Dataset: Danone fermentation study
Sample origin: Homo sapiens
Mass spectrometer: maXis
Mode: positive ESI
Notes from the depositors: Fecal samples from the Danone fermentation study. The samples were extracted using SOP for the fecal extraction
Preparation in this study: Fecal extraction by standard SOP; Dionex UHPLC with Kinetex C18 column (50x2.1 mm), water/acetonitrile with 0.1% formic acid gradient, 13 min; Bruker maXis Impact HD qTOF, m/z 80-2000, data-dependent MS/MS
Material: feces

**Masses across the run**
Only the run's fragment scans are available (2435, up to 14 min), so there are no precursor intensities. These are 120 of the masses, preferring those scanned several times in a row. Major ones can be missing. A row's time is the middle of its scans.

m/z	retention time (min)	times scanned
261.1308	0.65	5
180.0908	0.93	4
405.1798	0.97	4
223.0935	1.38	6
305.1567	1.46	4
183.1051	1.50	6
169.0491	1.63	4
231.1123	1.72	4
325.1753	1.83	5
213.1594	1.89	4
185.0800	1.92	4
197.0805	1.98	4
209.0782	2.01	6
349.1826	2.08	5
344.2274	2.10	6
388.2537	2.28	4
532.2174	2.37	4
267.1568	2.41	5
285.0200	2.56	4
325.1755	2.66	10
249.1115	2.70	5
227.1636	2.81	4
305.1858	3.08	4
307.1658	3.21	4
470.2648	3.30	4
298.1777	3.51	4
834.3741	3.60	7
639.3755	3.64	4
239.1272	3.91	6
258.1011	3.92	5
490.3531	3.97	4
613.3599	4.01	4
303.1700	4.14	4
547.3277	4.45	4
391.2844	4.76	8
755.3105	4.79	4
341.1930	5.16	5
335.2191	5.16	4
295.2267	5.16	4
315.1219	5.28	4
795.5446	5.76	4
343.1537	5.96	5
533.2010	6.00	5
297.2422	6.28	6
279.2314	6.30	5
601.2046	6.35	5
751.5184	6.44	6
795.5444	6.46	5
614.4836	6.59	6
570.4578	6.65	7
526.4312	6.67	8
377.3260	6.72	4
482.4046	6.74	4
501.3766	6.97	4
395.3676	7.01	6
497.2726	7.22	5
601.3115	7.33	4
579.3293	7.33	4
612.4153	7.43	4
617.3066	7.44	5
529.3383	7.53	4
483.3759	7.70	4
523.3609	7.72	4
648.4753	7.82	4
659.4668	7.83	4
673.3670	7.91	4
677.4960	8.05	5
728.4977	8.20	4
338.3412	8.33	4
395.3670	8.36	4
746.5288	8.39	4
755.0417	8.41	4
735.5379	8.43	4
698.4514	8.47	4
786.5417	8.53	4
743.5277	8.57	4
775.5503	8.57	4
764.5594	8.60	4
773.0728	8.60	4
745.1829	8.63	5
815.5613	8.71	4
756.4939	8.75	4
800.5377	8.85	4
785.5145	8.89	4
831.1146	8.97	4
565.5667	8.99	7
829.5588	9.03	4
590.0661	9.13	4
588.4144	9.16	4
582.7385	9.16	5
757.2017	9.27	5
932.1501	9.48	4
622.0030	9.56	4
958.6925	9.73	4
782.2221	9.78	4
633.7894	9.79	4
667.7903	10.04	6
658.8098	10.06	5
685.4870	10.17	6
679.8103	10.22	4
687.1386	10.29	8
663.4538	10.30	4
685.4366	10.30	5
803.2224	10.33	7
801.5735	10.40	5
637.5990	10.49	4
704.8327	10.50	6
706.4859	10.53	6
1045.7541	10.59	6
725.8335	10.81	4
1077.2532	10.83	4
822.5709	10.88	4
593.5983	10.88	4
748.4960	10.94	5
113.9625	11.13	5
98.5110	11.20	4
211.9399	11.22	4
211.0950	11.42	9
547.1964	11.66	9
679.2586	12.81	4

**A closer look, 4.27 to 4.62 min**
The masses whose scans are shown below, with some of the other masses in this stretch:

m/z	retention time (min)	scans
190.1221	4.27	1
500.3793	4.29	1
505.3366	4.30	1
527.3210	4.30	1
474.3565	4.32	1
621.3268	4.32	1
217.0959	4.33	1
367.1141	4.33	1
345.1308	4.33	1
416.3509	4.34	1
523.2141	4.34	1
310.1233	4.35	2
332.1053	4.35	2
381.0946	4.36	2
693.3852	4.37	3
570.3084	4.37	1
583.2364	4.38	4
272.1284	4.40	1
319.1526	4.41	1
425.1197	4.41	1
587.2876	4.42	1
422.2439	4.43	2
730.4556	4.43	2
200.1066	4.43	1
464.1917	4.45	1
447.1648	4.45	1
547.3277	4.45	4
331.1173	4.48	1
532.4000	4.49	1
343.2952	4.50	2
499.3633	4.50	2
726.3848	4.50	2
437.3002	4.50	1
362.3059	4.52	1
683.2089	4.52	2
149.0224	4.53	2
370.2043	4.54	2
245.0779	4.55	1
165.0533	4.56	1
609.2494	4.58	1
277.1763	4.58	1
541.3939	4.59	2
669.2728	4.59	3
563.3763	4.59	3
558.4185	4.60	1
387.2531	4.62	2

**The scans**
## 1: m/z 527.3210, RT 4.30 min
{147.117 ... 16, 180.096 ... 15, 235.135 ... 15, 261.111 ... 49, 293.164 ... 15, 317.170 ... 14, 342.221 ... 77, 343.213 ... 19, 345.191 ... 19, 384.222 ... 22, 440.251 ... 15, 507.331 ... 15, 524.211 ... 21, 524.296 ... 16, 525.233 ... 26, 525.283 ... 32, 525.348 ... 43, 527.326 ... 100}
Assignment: No annotation.

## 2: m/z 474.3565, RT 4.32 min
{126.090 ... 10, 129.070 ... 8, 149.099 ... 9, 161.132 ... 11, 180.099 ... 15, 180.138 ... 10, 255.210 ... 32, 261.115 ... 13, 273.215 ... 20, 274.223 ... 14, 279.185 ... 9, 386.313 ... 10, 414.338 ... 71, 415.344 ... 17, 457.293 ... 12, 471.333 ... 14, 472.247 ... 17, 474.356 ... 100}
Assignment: Tentative composition C29H48NO4+.

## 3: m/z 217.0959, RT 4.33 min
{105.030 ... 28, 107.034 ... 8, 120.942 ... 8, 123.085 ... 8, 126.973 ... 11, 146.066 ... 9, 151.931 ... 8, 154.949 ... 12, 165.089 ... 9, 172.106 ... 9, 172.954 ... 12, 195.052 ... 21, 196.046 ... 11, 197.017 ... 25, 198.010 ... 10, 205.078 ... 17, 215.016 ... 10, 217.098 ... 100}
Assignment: Not annotated.

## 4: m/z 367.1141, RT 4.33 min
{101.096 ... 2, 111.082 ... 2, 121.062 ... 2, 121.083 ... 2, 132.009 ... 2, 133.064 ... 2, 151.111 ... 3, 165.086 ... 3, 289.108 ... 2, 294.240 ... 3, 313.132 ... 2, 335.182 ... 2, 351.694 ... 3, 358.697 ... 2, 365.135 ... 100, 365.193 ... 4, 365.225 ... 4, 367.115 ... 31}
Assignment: Tentative composition C19H20NaO6+. This scan alone may not settle the call. Some main peaks are unassigned, so the spectrum may be mixed.

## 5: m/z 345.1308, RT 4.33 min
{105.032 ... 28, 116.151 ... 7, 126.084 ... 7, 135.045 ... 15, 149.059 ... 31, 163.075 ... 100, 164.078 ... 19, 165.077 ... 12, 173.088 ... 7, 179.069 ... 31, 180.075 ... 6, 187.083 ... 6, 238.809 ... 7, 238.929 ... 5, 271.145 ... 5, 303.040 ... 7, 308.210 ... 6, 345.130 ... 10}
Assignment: Tentative composition C19H21O6+. This scan alone may not settle the call.

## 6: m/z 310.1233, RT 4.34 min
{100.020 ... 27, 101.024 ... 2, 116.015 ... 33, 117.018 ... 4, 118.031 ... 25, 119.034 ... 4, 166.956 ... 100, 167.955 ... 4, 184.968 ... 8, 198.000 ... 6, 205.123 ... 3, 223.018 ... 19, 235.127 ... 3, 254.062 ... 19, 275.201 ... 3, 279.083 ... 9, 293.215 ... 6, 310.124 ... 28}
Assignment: Likely formula C12H24NO4PS ([M+H]+, ion C12H25NO4PS+). Confidence 0.82.
Fragment ions:
- m/z 100.020 C4H6NS+
- m/z 116.015 C4H6NOS+
- m/z 118.031 C4H8NOS+
- m/z 166.956 C3H4O4PS+
- m/z 223.018 C7H12O4PS+ (C5H13N lost)
- m/z 310.124 precursor

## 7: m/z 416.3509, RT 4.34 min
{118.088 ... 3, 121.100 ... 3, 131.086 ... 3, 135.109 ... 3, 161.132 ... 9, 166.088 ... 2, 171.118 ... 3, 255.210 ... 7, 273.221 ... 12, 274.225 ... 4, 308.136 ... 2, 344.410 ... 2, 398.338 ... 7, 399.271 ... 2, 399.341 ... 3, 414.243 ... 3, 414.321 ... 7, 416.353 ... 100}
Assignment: Neutral losses: H2O to 398.338. By mass alone: 161.132 C12H17+, 121.100 C9H13+.

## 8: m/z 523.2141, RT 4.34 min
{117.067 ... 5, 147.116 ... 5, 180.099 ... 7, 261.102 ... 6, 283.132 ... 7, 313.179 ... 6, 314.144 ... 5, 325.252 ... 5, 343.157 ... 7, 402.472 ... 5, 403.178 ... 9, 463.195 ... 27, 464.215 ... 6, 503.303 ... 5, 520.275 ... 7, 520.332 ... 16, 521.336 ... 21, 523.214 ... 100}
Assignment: Tentative composition C24H36NaO11+. This scan alone may not settle the call.

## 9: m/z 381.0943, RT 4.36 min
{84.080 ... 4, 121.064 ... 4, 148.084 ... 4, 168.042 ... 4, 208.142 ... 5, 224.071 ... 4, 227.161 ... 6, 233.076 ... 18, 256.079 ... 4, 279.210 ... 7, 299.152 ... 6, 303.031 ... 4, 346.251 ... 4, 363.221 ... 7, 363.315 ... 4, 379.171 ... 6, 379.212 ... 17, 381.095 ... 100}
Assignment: By mass alone: 121.064 C8H9O+, 84.080 C5H10N+. Possible markers: 84.080 (lysine or pipecolate immonium).

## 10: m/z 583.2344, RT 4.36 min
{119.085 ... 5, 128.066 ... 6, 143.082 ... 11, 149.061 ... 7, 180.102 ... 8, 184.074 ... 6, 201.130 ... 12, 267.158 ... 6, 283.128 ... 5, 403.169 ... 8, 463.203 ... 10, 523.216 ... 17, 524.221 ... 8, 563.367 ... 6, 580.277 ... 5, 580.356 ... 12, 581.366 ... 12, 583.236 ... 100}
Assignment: Neutral losses: C6H12O6 to 403.169. By mass alone: 119.085 C9H11+.

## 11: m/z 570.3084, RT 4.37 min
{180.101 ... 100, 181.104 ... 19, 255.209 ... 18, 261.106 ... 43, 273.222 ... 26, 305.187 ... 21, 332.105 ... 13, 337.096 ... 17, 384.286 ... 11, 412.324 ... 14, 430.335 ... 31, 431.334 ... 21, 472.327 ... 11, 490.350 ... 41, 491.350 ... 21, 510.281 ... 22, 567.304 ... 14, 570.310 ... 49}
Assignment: Tentative composition C29H48NO8S+. This scan alone may not settle the call. Confidence 0.83.
Fragment ions:
- m/z 180.101 C10H14NO2+
- m/z 255.209 C19H27+
- m/z 273.222 C16H33OS+
- m/z 305.187 C22H25O+
- m/z 337.096 C16H19NO5S+•
- m/z 384.286 C25H38NO2+
- m/z 490.350 C29H48NO5+ (SO3 lost)
- m/z 570.310 precursor

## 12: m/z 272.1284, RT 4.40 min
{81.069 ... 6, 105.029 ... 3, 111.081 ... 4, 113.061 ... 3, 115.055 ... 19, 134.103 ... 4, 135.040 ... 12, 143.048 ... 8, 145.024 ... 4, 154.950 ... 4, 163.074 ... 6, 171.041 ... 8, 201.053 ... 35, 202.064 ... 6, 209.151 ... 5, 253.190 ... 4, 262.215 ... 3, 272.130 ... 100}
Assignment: By mass alone: 81.069 C6H9+.

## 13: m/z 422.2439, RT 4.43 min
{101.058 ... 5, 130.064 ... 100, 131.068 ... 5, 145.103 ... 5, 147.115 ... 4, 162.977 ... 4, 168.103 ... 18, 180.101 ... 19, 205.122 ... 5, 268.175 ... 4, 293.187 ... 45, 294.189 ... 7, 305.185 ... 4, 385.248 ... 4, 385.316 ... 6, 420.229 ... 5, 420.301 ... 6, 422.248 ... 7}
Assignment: Likely formula C25H31N3O3 ([M+H]+, ion C25H32N3O3+). Confidence 0.83.
Fragment ions:
- m/z 101.058 C5H9O2+
- m/z 130.064 C9H8N+
- m/z 147.115 C11H15+
- m/z 180.101 C10H14NO2+
- m/z 293.187 C21H25O+
- m/z 305.185 C17H25N2O3+

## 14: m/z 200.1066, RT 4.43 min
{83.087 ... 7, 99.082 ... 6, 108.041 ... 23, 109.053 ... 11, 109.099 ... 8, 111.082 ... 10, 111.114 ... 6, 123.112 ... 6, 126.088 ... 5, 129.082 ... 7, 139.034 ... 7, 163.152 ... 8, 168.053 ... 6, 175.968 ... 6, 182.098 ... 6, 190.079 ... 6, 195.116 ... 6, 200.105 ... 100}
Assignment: Tentative composition C13H14NO+. This scan alone may not settle the call.

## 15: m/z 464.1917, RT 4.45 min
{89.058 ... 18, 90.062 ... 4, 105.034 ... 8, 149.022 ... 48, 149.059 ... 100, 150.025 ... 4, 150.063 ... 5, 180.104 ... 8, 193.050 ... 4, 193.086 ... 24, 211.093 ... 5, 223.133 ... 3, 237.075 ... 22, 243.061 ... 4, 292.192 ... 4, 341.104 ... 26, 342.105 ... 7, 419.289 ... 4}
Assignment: Likely formula C23H26O9 ([M+NH4]+, ion C23H30NO9+). This scan alone may not settle the call. Confidence 0.72.
Fragment ions:
- m/z 89.058 C4H9O2+
- m/z 105.034 C7H5O+
- m/z 149.022 C8H5O3+
- m/z 149.059 C9H9O2+

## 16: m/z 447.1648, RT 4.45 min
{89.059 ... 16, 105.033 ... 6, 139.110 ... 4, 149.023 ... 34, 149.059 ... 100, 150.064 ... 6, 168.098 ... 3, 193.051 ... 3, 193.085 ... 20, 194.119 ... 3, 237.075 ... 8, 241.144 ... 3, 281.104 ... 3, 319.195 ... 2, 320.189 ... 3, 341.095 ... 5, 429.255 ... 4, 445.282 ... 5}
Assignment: Comes out with scan 15, and together they fit one molecule, C23H26O9, as [M+NH4]+ there and [M+H]+ here. So this ion is probably C23H27O9+.
Possible structures for C23H26O9 [M+H]+ (probability):
- O=C(OCCOCCOC(=O)c1ccccc1C(=O)OCCOCCO)c1ccccc1 (in silico): 0.20
- other: 0.80
Fragment ions:
- m/z 89.059 C4H9O2+
- m/z 105.033 C7H5O+
- m/z 149.059 C9H9O2+
- m/z 193.085 C11H13O3+

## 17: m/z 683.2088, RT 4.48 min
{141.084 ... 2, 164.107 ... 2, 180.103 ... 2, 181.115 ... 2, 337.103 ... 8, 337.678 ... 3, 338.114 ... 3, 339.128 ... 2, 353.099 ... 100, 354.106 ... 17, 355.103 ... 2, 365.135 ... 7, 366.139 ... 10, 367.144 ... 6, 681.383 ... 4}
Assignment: Tentative composition C36H36NaO12+. This scan alone may not settle the call. Confidence 0.79.
Fragment ions:
- m/z 353.099 C20H17O6+
- m/z 365.135 C22H21O5+
- m/z 366.139 C29H18+•

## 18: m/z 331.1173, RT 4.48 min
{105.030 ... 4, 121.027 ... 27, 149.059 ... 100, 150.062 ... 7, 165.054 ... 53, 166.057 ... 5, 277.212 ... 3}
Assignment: Likely formula C18H18O6 ([M+H]+, ion C18H19O6+). Confidence 0.93. Likely class: Benzene and substituted derivatives. This scan alone may not settle the call.
Possible structures for C18H18O6 [M+H]+ (probability):
- O=C(OCCOCCOC(=O)c1ccc(O)cc1)c1ccccc1 (in silico): 0.15
- O=C(OCCOCCOC(=O)c1ccccc1O)c1ccccc1 (in silico): 0.06
- other: 0.79
Fragment ions:
- m/z 121.027 C7H5O2+
- m/z 149.059 C9H9O2+
- m/z 165.054 C9H9O3+

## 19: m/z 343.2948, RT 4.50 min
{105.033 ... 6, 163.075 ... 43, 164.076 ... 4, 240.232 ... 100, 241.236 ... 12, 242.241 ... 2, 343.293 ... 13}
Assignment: Tentative composition C19H39N2O3+. This scan alone may not settle the call.

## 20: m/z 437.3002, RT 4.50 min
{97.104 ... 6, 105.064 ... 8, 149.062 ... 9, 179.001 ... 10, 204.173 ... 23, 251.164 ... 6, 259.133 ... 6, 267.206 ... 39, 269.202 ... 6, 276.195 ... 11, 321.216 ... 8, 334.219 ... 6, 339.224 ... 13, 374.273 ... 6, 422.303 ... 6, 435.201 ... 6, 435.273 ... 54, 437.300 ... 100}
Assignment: By mass alone: 105.064 C3H9N2O2+.

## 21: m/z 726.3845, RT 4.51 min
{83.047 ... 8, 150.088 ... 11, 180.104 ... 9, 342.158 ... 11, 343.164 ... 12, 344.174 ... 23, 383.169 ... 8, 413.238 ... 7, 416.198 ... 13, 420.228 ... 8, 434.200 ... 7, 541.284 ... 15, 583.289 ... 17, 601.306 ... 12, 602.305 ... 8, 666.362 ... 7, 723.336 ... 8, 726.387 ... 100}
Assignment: Neutral losses: C2H4O2 to 666.362.

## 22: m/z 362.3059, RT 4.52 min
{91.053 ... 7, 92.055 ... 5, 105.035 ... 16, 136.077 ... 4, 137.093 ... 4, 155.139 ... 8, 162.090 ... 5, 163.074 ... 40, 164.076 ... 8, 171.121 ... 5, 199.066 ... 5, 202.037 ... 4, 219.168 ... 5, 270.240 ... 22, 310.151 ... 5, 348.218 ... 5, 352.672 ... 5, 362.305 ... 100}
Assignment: Tentative composition C23H40NO2+.

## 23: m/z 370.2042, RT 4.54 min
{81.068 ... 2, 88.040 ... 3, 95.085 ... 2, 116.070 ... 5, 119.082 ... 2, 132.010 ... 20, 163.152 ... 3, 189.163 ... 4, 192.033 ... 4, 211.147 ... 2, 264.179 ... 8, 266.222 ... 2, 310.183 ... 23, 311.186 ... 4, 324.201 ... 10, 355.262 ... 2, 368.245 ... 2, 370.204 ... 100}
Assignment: Tentative composition C19H32NO4S+. This scan alone may not settle the call.

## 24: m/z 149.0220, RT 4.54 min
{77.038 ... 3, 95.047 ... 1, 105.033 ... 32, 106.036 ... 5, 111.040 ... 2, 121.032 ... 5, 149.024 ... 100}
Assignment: Neutral losses: CO2 to 105.033. By mass alone: 77.038 C6H5+.

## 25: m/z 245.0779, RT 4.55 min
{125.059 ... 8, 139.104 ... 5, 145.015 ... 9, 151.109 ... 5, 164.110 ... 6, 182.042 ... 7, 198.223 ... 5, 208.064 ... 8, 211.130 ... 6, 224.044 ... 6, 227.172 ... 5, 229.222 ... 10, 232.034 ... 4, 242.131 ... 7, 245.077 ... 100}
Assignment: Tentative composition C12H14NaO4+. This scan alone may not settle the call.

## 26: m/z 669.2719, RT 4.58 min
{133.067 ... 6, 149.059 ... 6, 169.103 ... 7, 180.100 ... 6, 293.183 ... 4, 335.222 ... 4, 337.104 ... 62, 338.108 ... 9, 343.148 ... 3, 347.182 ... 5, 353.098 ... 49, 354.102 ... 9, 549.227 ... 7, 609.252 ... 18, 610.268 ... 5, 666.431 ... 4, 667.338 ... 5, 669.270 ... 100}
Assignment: Tentative composition C30H46NaO15+. This scan alone may not settle the call. Confidence 0.81.
Fragment ions:
- m/z 149.059 C9H9O2+
- m/z 337.104 C20H17O5+
- m/z 343.148 C18H24NaO5+
- m/z 609.252 C30H41O13+
- m/z 669.270 precursor

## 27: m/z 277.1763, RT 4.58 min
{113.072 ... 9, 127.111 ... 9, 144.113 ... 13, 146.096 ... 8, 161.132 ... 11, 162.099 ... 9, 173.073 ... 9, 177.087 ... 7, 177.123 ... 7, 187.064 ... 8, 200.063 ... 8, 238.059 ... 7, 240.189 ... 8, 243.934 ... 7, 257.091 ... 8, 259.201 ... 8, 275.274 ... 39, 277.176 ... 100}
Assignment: Tentative composition C15H26NaO3+. This scan alone may not settle the call.

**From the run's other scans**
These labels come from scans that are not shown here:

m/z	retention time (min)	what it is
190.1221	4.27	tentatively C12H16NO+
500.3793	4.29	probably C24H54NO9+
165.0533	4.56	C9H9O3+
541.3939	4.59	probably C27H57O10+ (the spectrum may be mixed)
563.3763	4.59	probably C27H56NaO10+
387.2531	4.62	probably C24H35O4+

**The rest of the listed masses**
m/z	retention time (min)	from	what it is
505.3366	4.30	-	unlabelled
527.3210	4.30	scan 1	unlabelled
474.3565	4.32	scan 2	tentatively C29H48NO4+
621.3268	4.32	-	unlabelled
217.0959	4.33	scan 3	unlabelled
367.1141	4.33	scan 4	tentatively C19H20NaO6+ (the spectrum may be mixed)
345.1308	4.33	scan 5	tentatively C19H21O6+
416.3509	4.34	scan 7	unlabelled
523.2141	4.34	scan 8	tentatively C24H36NaO11+
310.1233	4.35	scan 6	probably C12H24NO4PS [M+H]+
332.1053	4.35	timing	probably [M+Na]+ of the molecule that gives 310.1233 (C12H24NO4PS)
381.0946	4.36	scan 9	unlabelled
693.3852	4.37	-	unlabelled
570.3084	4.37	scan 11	tentatively C29H48NO8S+
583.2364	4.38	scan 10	unlabelled
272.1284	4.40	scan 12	unlabelled
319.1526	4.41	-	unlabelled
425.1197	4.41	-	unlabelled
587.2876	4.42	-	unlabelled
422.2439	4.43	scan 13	probably C25H31N3O3 [M+H]+
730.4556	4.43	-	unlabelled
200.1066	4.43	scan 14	tentatively C13H14NO+
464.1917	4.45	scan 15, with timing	probably [M+NH4]+ of the molecule that gives 447.1648 (C23H26O9)
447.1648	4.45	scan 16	probably C23H26O9 [M+H]+
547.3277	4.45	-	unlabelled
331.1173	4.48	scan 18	probably C18H18O6 [M+H]+
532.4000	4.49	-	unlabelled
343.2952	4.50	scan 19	tentatively C19H39N2O3+
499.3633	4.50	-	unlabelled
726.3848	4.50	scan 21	unlabelled
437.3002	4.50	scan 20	unlabelled
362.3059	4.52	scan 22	tentatively C23H40NO2+
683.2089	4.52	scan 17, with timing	probably [2M+Na]+ of the molecule that gives 331.1173 (C18H18O6)
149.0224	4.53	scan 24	unlabelled
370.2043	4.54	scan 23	tentatively C19H32NO4S+
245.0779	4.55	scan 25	tentatively C12H14NaO4+
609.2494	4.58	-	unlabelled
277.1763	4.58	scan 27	tentatively C15H26NaO3+
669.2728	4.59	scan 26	tentatively C30H46NaO15+
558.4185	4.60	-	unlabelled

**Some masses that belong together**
- At 4.35 min, 2 masses probably come from one molecule, C12H24NO4PS: 310.1233 [M+H]+ and 332.1053 [M+Na]+.
- At 4.45 min, 2 masses probably come from one molecule, C23H26O9: 447.1648 [M+H]+ and 464.1917 [M+NH4]+.
- At 4.48 min, 2 masses probably come from one molecule, C18H18O6: 331.1173 [M+H]+ and 683.2089 [2M+Na]+.